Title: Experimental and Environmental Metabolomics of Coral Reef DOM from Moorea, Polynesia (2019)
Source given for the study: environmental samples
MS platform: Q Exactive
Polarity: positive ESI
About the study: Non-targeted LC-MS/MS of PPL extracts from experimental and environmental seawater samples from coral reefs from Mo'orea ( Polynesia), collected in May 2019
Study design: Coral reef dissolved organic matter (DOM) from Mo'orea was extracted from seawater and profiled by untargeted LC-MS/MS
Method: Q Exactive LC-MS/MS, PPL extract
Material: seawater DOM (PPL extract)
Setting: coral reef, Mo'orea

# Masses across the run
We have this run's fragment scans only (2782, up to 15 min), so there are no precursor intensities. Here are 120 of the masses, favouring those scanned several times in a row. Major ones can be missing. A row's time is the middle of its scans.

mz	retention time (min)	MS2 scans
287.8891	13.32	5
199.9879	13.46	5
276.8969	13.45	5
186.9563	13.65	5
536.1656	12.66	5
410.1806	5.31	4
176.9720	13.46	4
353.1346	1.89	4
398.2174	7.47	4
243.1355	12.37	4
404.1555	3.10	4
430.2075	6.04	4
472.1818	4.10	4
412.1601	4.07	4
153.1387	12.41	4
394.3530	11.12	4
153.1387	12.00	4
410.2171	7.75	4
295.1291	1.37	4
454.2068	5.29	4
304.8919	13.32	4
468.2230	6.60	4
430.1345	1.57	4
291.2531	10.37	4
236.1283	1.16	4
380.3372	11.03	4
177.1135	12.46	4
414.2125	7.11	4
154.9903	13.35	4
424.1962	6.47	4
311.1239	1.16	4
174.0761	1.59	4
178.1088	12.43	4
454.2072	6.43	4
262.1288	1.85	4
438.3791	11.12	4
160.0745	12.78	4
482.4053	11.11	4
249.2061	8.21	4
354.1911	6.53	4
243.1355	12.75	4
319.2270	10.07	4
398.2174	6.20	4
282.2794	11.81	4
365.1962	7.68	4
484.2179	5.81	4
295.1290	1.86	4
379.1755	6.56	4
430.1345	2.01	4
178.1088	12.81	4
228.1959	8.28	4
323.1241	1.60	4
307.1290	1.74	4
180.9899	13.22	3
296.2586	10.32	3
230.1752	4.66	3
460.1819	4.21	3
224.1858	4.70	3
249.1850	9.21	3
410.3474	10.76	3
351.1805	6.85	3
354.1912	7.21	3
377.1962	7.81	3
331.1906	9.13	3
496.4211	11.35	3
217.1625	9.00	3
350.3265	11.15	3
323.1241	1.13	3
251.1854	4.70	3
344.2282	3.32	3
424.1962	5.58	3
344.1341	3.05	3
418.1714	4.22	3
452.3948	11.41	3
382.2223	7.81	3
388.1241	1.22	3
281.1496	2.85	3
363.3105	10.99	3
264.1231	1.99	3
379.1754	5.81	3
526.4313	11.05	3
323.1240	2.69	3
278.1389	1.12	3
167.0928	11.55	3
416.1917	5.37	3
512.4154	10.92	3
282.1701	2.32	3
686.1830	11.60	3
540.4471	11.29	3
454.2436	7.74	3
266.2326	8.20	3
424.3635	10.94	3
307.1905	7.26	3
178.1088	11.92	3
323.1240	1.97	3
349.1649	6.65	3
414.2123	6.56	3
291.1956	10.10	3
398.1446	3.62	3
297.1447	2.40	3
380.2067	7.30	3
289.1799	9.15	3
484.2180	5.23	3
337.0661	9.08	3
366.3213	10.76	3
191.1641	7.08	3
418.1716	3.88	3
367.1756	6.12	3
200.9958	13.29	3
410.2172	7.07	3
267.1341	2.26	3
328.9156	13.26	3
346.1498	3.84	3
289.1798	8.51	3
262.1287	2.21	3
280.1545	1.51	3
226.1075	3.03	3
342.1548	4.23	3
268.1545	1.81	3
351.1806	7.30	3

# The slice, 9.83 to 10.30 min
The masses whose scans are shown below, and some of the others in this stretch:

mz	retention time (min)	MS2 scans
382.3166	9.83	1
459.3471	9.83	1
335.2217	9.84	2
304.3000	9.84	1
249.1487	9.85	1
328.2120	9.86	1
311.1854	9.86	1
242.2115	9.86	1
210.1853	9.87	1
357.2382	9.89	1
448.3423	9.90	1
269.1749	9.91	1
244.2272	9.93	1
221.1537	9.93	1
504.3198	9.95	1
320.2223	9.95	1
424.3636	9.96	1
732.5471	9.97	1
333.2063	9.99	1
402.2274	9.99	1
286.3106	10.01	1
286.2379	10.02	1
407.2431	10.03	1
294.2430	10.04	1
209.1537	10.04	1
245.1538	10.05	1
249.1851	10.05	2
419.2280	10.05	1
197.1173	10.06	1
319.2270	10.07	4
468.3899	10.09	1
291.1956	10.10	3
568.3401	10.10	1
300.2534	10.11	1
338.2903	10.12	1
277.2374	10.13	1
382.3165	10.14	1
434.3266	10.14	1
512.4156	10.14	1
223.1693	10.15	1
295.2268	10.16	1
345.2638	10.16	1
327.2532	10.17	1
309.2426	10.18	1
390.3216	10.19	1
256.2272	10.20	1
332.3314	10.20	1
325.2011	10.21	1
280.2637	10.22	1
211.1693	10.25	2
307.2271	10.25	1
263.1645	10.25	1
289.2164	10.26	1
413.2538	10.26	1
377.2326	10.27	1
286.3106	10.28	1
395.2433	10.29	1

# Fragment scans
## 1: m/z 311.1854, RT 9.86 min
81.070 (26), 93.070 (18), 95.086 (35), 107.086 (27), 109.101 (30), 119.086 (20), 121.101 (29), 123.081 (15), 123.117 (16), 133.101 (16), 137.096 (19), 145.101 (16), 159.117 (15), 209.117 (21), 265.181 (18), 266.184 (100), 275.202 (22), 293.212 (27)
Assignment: C17H27O5+; most likely C17H26O5 as [M+H]+. No structure assigned. Confidence 0.78.
Peak assignments:
  m/z 81.070 C6H9+
  m/z 93.070 C7H9+
  m/z 95.086 C7H11+
  m/z 107.086 C8H11+
  m/z 109.101 C8H13+
  m/z 119.086 C9H11+
  m/z 121.101 C9H13+
  m/z 123.081 C8H11O+
  m/z 123.117 C9H15+
  m/z 133.101 C10H13+
  m/z 137.096 C9H13O+
  m/z 145.101 C11H13+
  m/z 159.117 C12H15+
  m/z 209.117 C12H17O3+
  m/z 265.181 C16H25O3+

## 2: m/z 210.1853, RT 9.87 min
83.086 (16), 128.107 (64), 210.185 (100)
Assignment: C13H24NO+; most likely C13H23NO as [M+H]+. No structure assigned. Confidence 0.97.
Peak assignments:
  m/z 83.086 C6H11+
  m/z 128.107 C7H14NO+
  m/z 210.185 precursor
Chance of each structure for C13H23NO [M+H]+:
  N,N-dicyclohexylformamide, O=CN(C1CCCCC1)C1CCCCC1 (0.40)
  N-cyclohexylcyclohexanecarboxamide, O=C(NC1CCCCC1)C1CCCCC1 (0.07)
  not listed (0.53)

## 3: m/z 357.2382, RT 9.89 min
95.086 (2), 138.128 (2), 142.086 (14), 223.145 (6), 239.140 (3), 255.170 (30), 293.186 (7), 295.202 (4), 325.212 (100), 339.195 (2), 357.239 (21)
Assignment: C18H33N2O5+; most likely C18H32N2O5 as [M+H]+. No structure assigned. Confidence 0.89.
Peak assignments:
  m/z 142.086 C7H12NO2+
  m/z 223.145 C12H19N2O2+
  m/z 255.170 C13H23N2O3+
  m/z 293.186 C16H25N2O3+
  m/z 295.202 C16H27N2O3+
  m/z 325.212 C17H29N2O4+
  m/z 357.239 precursor

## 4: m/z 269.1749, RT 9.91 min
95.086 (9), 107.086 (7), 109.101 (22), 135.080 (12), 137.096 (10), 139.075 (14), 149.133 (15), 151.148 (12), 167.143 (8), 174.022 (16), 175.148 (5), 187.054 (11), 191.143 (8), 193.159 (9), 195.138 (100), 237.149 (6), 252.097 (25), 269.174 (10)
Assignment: C15H25O4+; most likely C15H24O4 as [M+H]+. No structure assigned. Confidence 0.89.
Peak assignments:
  m/z 95.086 C7H11+
  m/z 107.086 C8H11+
  m/z 109.101 C8H13+
  m/z 135.080 C9H11O+
  m/z 137.096 C9H13O+
  m/z 139.075 C8H11O2+
  m/z 149.133 C11H17+
  m/z 151.148 C11H19+
  m/z 167.143 C11H19O+
  m/z 175.148 C13H19+
  m/z 191.143 C13H19O+
  m/z 193.159 C13H21O+
  m/z 195.138 C12H19O2+
  m/z 237.149 C14H21O3+
  m/z 269.174 precursor

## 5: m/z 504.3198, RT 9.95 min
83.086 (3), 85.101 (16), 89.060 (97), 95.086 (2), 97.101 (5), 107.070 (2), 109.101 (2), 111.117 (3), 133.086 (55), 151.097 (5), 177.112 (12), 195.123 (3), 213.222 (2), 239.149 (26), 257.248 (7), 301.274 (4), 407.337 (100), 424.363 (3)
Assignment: [M+NH4]+ of C22H46O9S; probably C12-alkyl-5-ethoxy-sulfate, CCCCCCCCCCCCOCCOCCOCCOCCOCCOS(=O)(=O)O or a near isomer. Confidence 0.74. Class: Organic sulfuric acids and derivatives.
Peak assignments:
  m/z 85.101 C6H13+
  m/z 89.060 C4H9O2+
  m/z 97.101 C7H13+
  m/z 133.086 C6H13O3+
  m/z 151.097 C6H15O4+
  m/z 177.112 C8H17O4+
  m/z 239.149 C10H23O6+
  m/z 257.248 C16H33O2+
  m/z 407.337 C22H47O6+

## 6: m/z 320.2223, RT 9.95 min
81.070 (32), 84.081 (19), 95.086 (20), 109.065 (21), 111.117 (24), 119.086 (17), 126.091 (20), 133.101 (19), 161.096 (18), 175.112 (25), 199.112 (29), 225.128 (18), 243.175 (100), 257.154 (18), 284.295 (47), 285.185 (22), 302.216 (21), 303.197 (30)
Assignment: C19H30NO3+; most likely C19H26O3 as [M+NH4]+. No structure assigned. Confidence 0.75.
Peak assignments:
  m/z 81.070 C6H9+
  m/z 95.086 C7H11+
  m/z 109.065 C7H9O+
  m/z 111.117 C8H15+
  m/z 119.086 C9H11+
  m/z 133.101 C10H13+
  m/z 161.096 C11H13O+
  m/z 175.112 C12H15O+
  m/z 225.128 C16H17O+
  m/z 243.175 C17H23O+
  m/z 257.154 C17H21O2+
  m/z 285.185 C19H25O2+

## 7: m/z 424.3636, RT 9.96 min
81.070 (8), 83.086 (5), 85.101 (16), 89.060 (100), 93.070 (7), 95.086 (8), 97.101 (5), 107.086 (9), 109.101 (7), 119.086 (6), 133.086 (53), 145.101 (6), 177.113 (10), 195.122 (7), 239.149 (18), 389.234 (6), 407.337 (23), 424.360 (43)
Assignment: [M+NH4]+ of C22H46O6; probably Laureth-5, CCCCCCCCCCCCOCCOCCOCCOCCOCCO or a near isomer. Confidence 0.77. Class: Organooxygen compounds.
Peak assignments:
  m/z 81.070 C6H9+
  m/z 83.086 C6H11+
  m/z 85.101 C6H13+
  m/z 93.070 C7H9+
  m/z 95.086 C7H11+
  m/z 97.101 C7H13+
  m/z 107.086 C8H11+
  m/z 109.101 C8H13+
  m/z 119.086 C9H11+
  m/z 145.101 C11H13+
  m/z 195.122 C8H19O5+
  m/z 239.149 C10H23O6+
  m/z 407.337 C22H47O6+
  m/z 424.360 precursor

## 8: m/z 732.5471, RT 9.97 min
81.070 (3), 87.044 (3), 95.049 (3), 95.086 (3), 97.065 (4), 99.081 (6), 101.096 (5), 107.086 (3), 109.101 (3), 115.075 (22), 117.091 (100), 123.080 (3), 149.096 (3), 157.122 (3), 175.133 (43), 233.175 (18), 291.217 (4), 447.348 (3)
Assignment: [M+NH4]+ of C36H74O13; best candidate, uncertain: PPG (12), CC(O)COC(C)COC(C)COC(C)COC(C)COC(C)COC(C)COC(C)COC(C)COC(C)COC(C)COC(C)CO. Confidence 0.67. Class: Organooxygen compounds.
Peak assignments:
  m/z 97.065 C6H9O+
  m/z 99.081 C6H11O+
  m/z 101.096 C6H13O+
  m/z 115.075 C6H11O2+
  m/z 117.091 C6H13O2+
  m/z 175.133 C9H19O3+
  m/z 233.175 C12H25O4+
Chance of each structure for C36H74O13 [M+NH4]+:
  PPG (12), CC(O)COC(C)COC(C)COC(C)COC(C)COC(C)COC(C)COC(C)COC(C)COC(C)COC(C)COC(C)CO (0.67)
  OCCCOCCCOCCCOCCCOCCCOCCCOCCCOCCCOCCCOCCCOCCCOCCCO (0.05)
  not listed (0.28)

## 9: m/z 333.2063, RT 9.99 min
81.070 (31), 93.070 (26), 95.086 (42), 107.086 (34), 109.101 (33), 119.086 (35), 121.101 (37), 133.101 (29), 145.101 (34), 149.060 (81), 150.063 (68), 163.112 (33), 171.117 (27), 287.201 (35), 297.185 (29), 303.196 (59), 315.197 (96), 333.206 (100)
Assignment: C20H29O4+; most likely C20H28O4 as [M+H]+. No structure assigned. Confidence 0.85.
Peak assignments:
  m/z 81.070 C6H9+
  m/z 93.070 C7H9+
  m/z 95.086 C7H11+
  m/z 107.086 C8H11+
  m/z 109.101 C8H13+
  m/z 119.086 C9H11+
  m/z 121.101 C9H13+
  m/z 133.101 C10H13+
  m/z 145.101 C11H13+
  m/z 149.060 C9H9O2+
  m/z 163.112 C11H15O+
  m/z 171.117 C13H15+
  m/z 287.201 C19H27O2+
  m/z 297.185 C20H25O2+
  m/z 303.196 C19H27O3+
  m/z 333.206 precursor

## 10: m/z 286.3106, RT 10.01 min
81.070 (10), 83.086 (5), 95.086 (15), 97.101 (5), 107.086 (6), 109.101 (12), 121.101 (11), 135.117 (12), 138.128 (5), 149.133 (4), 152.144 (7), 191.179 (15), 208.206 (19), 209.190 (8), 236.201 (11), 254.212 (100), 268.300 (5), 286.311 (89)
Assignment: Best ion formula, uncertain: C18H40NO+. Much of the strong signal is not assigned to this ion.

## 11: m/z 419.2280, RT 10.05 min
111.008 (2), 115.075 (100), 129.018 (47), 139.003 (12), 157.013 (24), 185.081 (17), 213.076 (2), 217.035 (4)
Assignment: [M+H]+ of C20H34O9; a weak lead is CCCCOC(=O)COC(=O)CC(O)(CC(=O)OCCCC)C(=O)OCCCC or something close to it. Confidence 0.51. Class: Carboxylic acids and derivatives.
Peak assignments:
  m/z 115.075 C6H11O2+
  m/z 129.018 C5H5O4+
  m/z 157.013 C6H5O5+
  m/z 185.081 C9H13O4+
  m/z 217.035 C8H9O7+

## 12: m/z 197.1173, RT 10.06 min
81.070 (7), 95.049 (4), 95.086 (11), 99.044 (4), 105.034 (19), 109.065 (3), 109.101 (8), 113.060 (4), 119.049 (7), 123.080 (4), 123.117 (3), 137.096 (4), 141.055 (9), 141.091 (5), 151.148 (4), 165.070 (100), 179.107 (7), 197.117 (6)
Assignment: C11H17O3+; most likely C11H16O3 as [M+H]+. No structure assigned. Much of the strong signal is not assigned to this ion.

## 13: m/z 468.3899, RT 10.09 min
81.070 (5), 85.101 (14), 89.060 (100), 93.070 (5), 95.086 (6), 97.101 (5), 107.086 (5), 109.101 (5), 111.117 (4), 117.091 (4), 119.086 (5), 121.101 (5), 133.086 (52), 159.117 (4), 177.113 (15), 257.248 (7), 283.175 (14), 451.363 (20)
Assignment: C24H54NO7+; most likely C24H50O7 as [M+NH4]+. No structure assigned. Confidence 0.78. Class: Organooxygen compounds.
Peak assignments:
  m/z 81.070 C6H9+
  m/z 85.101 C6H13+
  m/z 93.070 C7H9+
  m/z 95.086 C7H11+
  m/z 97.101 C7H13+
  m/z 107.086 C8H11+
  m/z 109.101 C8H13+
  m/z 111.117 C8H15+
  m/z 117.091 C6H13O2+
  m/z 119.086 C9H11+
  m/z 121.101 C9H13+
  m/z 159.117 C12H15+
  m/z 257.248 C16H33O2+
  m/z 283.175 C12H27O7+
  m/z 451.363 C24H51O7+
Chance of each structure for C24H50O7 [M+NH4]+:
  Hexaethylene glycol monododecyl ether, CCCCCCCCCCCCOCCOCCOCCOCCOCCOCCO (0.38)
  CCCCCCCCCCC(C)OCCOCCOCCOCCOCCOCCO (in silico) (0.05)
  not listed (0.57)

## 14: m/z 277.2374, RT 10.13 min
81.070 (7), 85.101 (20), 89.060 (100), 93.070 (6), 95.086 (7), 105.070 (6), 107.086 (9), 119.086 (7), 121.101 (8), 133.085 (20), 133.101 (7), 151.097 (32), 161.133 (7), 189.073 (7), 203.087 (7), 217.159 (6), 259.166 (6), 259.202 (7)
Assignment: [M+H]+ of C15H32O4; best candidate, uncertain: 2-[2-(2-nonoxyethoxy)ethoxy]ethanol, CCCCCCCCCOCCOCCOCCO. Confidence 0.63.
Peak assignments:
  m/z 81.070 C6H9+
  m/z 85.101 C6H13+
  m/z 93.070 C7H9+
  m/z 95.086 C7H11+
  m/z 105.070 C8H9+
  m/z 107.086 C8H11+
  m/z 119.086 C9H11+
  m/z 121.101 C9H13+
  m/z 133.101 C10H13+
  m/z 151.097 C6H15O4+
  m/z 161.133 C12H17+
Chance of each structure for C15H32O4 [M+H]+:
  2-[2-(2-nonoxyethoxy)ethoxy]ethanol, CCCCCCCCCOCCOCCOCCO (0.63)
  not listed (0.37)

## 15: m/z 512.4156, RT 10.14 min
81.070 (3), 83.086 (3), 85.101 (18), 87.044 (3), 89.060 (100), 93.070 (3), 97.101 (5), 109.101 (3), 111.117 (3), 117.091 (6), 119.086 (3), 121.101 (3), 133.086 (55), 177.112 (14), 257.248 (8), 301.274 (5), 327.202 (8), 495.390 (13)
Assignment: [M+NH4]+ of C26H54O8; a weak lead is Dodecylheptaglycol, CCCCCCCCCCCCOCCOCCOCCOCCOCCOCCOCCO or something close to it. Confidence 0.69. Class: Organooxygen compounds.
Peak assignments:
  m/z 85.101 C6H13+
  m/z 89.060 C4H9O2+
  m/z 97.101 C7H13+
  m/z 117.091 C6H13O2+
  m/z 133.086 C6H13O3+
  m/z 177.112 C8H17O4+
  m/z 257.248 C16H33O2+
  m/z 327.202 C14H31O8+
  m/z 495.390 C26H55O8+

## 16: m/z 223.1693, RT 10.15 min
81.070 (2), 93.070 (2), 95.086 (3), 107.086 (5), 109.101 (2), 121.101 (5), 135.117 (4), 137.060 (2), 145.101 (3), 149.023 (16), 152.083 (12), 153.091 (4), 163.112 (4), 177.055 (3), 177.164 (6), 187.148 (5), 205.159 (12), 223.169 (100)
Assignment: C14H23O2+; most likely C14H22O2 as [M+H]+. No structure assigned. Confidence 0.97.
Peak assignments:
  m/z 81.070 C6H9+
  m/z 93.070 C7H9+
  m/z 95.086 C7H11+
  m/z 107.086 C8H11+
  m/z 109.101 C8H13+
  m/z 121.101 C9H13+
  m/z 135.117 C10H15+
  m/z 137.060 C8H9O2+
  m/z 145.101 C11H13+
  m/z 152.083 C9H12O2+•
  m/z 153.091 C9H13O2+
  m/z 163.112 C11H15O+
  m/z 177.164 C13H21+
  m/z 187.148 C14H19+
  m/z 205.159 C14H21O+
  m/z 223.169 precursor

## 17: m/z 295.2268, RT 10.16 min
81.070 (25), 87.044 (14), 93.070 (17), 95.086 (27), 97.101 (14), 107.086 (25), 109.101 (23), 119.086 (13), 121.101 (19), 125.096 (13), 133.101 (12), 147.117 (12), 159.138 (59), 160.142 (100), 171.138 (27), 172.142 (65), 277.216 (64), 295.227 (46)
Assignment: Ion formula C18H31O3+; adduct and structure open. Confidence 1.00.
Peak assignments:
  m/z 81.070 C6H9+
  m/z 87.044 C4H7O2+
  m/z 93.070 C7H9+
  m/z 95.086 C7H11+
  m/z 97.101 C7H13+
  m/z 107.086 C8H11+
  m/z 109.101 C8H13+
  m/z 119.086 C9H11+
  m/z 121.101 C9H13+
  m/z 125.096 C8H13O+
  m/z 133.101 C10H13+
  m/z 147.117 C11H15+
  m/z 159.138 C9H19O2+
  m/z 171.138 C10H19O2+
  m/z 277.216 C18H29O2+
  m/z 295.227 precursor

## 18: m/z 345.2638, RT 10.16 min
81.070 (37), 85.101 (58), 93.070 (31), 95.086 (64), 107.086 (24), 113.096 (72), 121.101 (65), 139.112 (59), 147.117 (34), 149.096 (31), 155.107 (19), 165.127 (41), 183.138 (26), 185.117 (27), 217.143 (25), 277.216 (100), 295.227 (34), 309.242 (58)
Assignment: A weak lead: FA 18:1;O3 methyl ester, C19H36O5, [M+H]+. Confidence 0.54.
Peak assignments:
  m/z 81.070 C6H9+
  m/z 85.101 C6H13+
  m/z 93.070 C7H9+
  m/z 95.086 C7H11+
  m/z 107.086 C8H11+
  m/z 113.096 C7H13O+
  m/z 121.101 C9H13+
  m/z 139.112 C9H15O+
  m/z 147.117 C11H15+
  m/z 149.096 C10H13O+
  m/z 155.107 C9H15O2+
  m/z 165.127 C11H17O+
  m/z 183.138 C11H19O2+
  m/z 185.117 C10H17O3+
  m/z 217.143 C11H21O4+
  m/z 277.216 C18H29O2+
  m/z 295.227 C18H31O3+
  m/z 309.242 C19H33O3+

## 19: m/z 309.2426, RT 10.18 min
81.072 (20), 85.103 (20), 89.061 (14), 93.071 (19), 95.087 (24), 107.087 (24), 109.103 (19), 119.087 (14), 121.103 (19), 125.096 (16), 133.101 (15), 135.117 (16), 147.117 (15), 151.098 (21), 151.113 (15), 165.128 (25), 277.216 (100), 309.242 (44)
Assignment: Elutes with scan 18, and together they fit one molecule, C19H36O5, as [M+H]+ there and [M+H-2H2O]+ here. That would make the ion C19H33O3+.

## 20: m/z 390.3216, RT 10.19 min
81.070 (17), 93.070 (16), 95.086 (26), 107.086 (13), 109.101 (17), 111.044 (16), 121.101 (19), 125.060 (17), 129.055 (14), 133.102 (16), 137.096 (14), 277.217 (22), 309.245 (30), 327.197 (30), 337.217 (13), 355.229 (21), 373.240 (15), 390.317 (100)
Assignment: Small ions: 137.096 C9H13O+, 133.102 C10H13+, 129.055 C6H9O3+, 125.060 C7H9O2+, 121.101 C9H13+, 111.044 C6H7O2+, 109.101 C8H13+, 107.086 C8H11+, 95.086 C7H11+, 93.070 C7H9+, 81.070 C6H9+.

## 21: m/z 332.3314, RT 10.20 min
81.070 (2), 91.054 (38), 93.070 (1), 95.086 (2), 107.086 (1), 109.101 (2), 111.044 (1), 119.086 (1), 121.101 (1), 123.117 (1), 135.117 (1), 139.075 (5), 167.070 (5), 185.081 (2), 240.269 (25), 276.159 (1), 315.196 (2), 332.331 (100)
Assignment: [M]+ of C23H42N; a weak lead is Benzyl-dimethyl-tetradecylammonium, CCCCCCCCCCCCCC[N+](C)(C)Cc1ccccc1 or something close to it. Confidence 0.63. Class: Benzene and substituted derivatives.
Peak assignments:
  m/z 81.070 C6H9+
  m/z 91.054 C7H7+
  m/z 95.086 C7H11+
  m/z 109.101 C8H13+
  m/z 240.269 C16H34N+
  m/z 332.331 precursor

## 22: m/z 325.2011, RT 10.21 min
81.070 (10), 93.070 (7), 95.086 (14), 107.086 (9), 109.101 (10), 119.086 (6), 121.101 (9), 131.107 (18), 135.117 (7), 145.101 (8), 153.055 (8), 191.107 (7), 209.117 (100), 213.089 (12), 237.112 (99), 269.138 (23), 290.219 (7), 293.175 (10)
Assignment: C18H29O5+; most likely C18H28O5 as [M+H]+. No structure assigned. Confidence 0.88.
Peak assignments:
  m/z 81.070 C6H9+
  m/z 93.070 C7H9+
  m/z 95.086 C7H11+
  m/z 107.086 C8H11+
  m/z 109.101 C8H13+
  m/z 119.086 C9H11+
  m/z 121.101 C9H13+
  m/z 131.107 C7H15O2+
  m/z 135.117 C10H15+
  m/z 145.101 C11H13+
  m/z 153.055 C8H9O3+
  m/z 191.107 C12H15O2+
  m/z 209.117 C12H17O3+
  m/z 237.112 C13H17O4+
  m/z 269.138 C14H21O5+
  m/z 293.175 C17H25O4+

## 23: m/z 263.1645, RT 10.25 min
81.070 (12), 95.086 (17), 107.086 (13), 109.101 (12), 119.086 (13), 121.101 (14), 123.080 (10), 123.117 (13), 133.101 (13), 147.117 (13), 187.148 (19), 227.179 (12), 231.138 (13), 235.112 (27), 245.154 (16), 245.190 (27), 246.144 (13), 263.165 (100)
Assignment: Best ion formula, uncertain: C16H23O3+. Confidence 0.84.
Peak assignments:
  m/z 81.070 C6H9+
  m/z 95.086 C7H11+
  m/z 107.086 C8H11+
  m/z 109.101 C8H13+
  m/z 119.086 C9H11+
  m/z 121.101 C9H13+
  m/z 123.080 C8H11O+
  m/z 123.117 C9H15+
  m/z 133.101 C10H13+
  m/z 147.117 C11H15+
  m/z 187.148 C14H19+
  m/z 231.138 C15H19O2+
  m/z 245.154 C16H21O2+
  m/z 263.165 precursor

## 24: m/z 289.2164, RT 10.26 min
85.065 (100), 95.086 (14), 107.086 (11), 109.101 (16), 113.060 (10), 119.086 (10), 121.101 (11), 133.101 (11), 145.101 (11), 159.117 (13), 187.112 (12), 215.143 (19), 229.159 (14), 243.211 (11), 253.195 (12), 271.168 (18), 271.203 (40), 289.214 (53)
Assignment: Neutral losses: 2 H2O to 253.195, CH2O2 to 243.211. Small ions: 159.117 C12H15+, 145.101 C11H13+, 133.101 C10H13+, 121.101 C9H13+, 119.086 C9H11+, 113.060 C6H9O2+, 109.101 C8H13+, 107.086 C8H11+, 95.086 C7H11+, 85.065 C5H9O+.

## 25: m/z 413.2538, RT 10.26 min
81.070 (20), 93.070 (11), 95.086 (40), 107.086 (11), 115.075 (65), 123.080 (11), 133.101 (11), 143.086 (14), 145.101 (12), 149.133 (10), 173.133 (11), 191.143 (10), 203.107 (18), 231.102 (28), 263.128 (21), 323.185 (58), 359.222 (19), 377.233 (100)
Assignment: C22H37O7+; most likely C22H36O7 as [M+H]+. No structure assigned. Confidence 0.87.
Peak assignments:
  m/z 81.070 C6H9+
  m/z 93.070 C7H9+
  m/z 95.086 C7H11+
  m/z 107.086 C8H11+
  m/z 115.075 C6H11O2+
  m/z 123.080 C8H11O+
  m/z 133.101 C10H13+
  m/z 143.086 C11H11+
  m/z 145.101 C11H13+
  m/z 149.133 C11H17+
  m/z 173.133 C13H17+
  m/z 191.143 C13H19O+
  m/z 203.107 C13H15O2+
  m/z 323.185 C18H27O5+
  m/z 359.222 C22H31O4+
  m/z 377.233 C22H33O5+

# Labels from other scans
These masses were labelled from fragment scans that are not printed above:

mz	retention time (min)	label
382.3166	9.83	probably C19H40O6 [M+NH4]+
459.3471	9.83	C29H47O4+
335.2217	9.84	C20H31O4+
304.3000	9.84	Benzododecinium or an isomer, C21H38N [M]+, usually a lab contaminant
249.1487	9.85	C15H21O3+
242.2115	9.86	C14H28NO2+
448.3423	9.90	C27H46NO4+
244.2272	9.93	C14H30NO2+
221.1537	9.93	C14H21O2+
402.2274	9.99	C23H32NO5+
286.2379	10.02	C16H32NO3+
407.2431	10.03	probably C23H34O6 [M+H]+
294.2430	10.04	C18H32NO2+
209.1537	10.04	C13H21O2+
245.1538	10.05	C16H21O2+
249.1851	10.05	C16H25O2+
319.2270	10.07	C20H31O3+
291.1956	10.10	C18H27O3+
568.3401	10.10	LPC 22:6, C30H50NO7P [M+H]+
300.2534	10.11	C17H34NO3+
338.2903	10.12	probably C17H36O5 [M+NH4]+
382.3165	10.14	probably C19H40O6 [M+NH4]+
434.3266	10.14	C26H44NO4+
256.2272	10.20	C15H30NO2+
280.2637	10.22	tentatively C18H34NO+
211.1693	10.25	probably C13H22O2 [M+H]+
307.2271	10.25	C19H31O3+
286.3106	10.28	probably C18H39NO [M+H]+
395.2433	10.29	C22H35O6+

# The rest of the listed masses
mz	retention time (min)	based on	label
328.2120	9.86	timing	probably [M+NH4]+ of the molecule that gives 311.1854 (C17H26O5)
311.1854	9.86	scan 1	probably C17H26O5 [M+H]+
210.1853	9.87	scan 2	probably C13H23NO [M+H]+
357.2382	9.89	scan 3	probably C18H32N2O5 [M+H]+
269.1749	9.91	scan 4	probably C15H24O4 [M+H]+
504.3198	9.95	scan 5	likely C12-alkyl-5-ethoxy-sulfate or an isomer, C22H46O9S [M+NH4]+, usually a lab contaminant
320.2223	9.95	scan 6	probably C19H26O3 [M+NH4]+
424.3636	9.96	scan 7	likely Laureth-5 or an isomer, C22H46O6 [M+NH4]+, usually a lab contaminant
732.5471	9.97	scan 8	tentatively PPG (12), C36H74O13 [M+NH4]+, usually a lab contaminant
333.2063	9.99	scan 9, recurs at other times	probably C20H28O4 [M+H]+ (perhaps background, or a peak's tail)
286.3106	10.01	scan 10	tentatively C18H40NO+ (the spectrum may be mixed)
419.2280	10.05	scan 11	tentatively CCCCOC(=O)COC(=O)CC(O)(CC(=O)OCCCC)C(=O)OCCCC or an isomer, C20H34O9 [M+H]+, usually a lab contaminant
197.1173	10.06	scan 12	probably C11H16O3 [M+H]+ (the spectrum may be mixed)
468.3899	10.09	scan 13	probably C24H50O7 [M+NH4]+, in a PEG-type series, so probably a contaminant
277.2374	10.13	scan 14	tentatively 2-[2-(2-nonoxyethoxy)ethoxy]ethanol, C15H32O4 [M+H]+, usually a lab contaminant
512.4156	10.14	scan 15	tentatively Dodecylheptaglycol or an isomer, C26H54O8 [M+NH4]+, usually a lab contaminant
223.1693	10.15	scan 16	probably C14H22O2 [M+H]+
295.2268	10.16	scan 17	C18H31O3+
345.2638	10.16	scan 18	tentatively FA 18:1;O3 methyl ester, C19H36O5 [M+H]+
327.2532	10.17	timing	probably [M+H-H2O]+ of the molecule that gives 345.2638 (tentatively FA 18:1;O3 methyl ester)
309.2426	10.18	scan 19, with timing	probably [M+H-2H2O]+ of the molecule that gives 345.2638 (tentatively FA 18:1;O3 methyl ester)
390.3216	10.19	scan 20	unassigned
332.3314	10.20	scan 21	tentatively Benzyl-dimethyl-tetradecylammonium or an isomer, C23H42N [M]+, usually a lab contaminant
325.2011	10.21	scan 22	probably C18H28O5 [M+H]+
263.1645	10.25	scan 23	tentatively C16H23O3+
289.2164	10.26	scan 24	unassigned
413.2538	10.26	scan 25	probably C22H36O7 [M+H]+
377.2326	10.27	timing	probably [M+H-2H2O]+ of the molecule that gives 413.2538 (C22H36O7)

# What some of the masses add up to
- At 9.86 min, 2 masses probably come from one molecule, C17H26O5: 311.1854 [M+H]+ and 328.2120 [M+NH4]+.
- At 10.16 min, 3 masses probably come from one molecule, tentatively FA 18:1;O3 methyl ester (C19H36O5): 345.2638 [M+H]+, 327.2532 [M+H-H2O]+ and 309.2426 [M+H-2H2O]+.
- At 10.26 min, 2 masses probably come from one molecule, C22H36O7: 413.2538 [M+H]+ and 377.2326 [M+H-2H2O]+.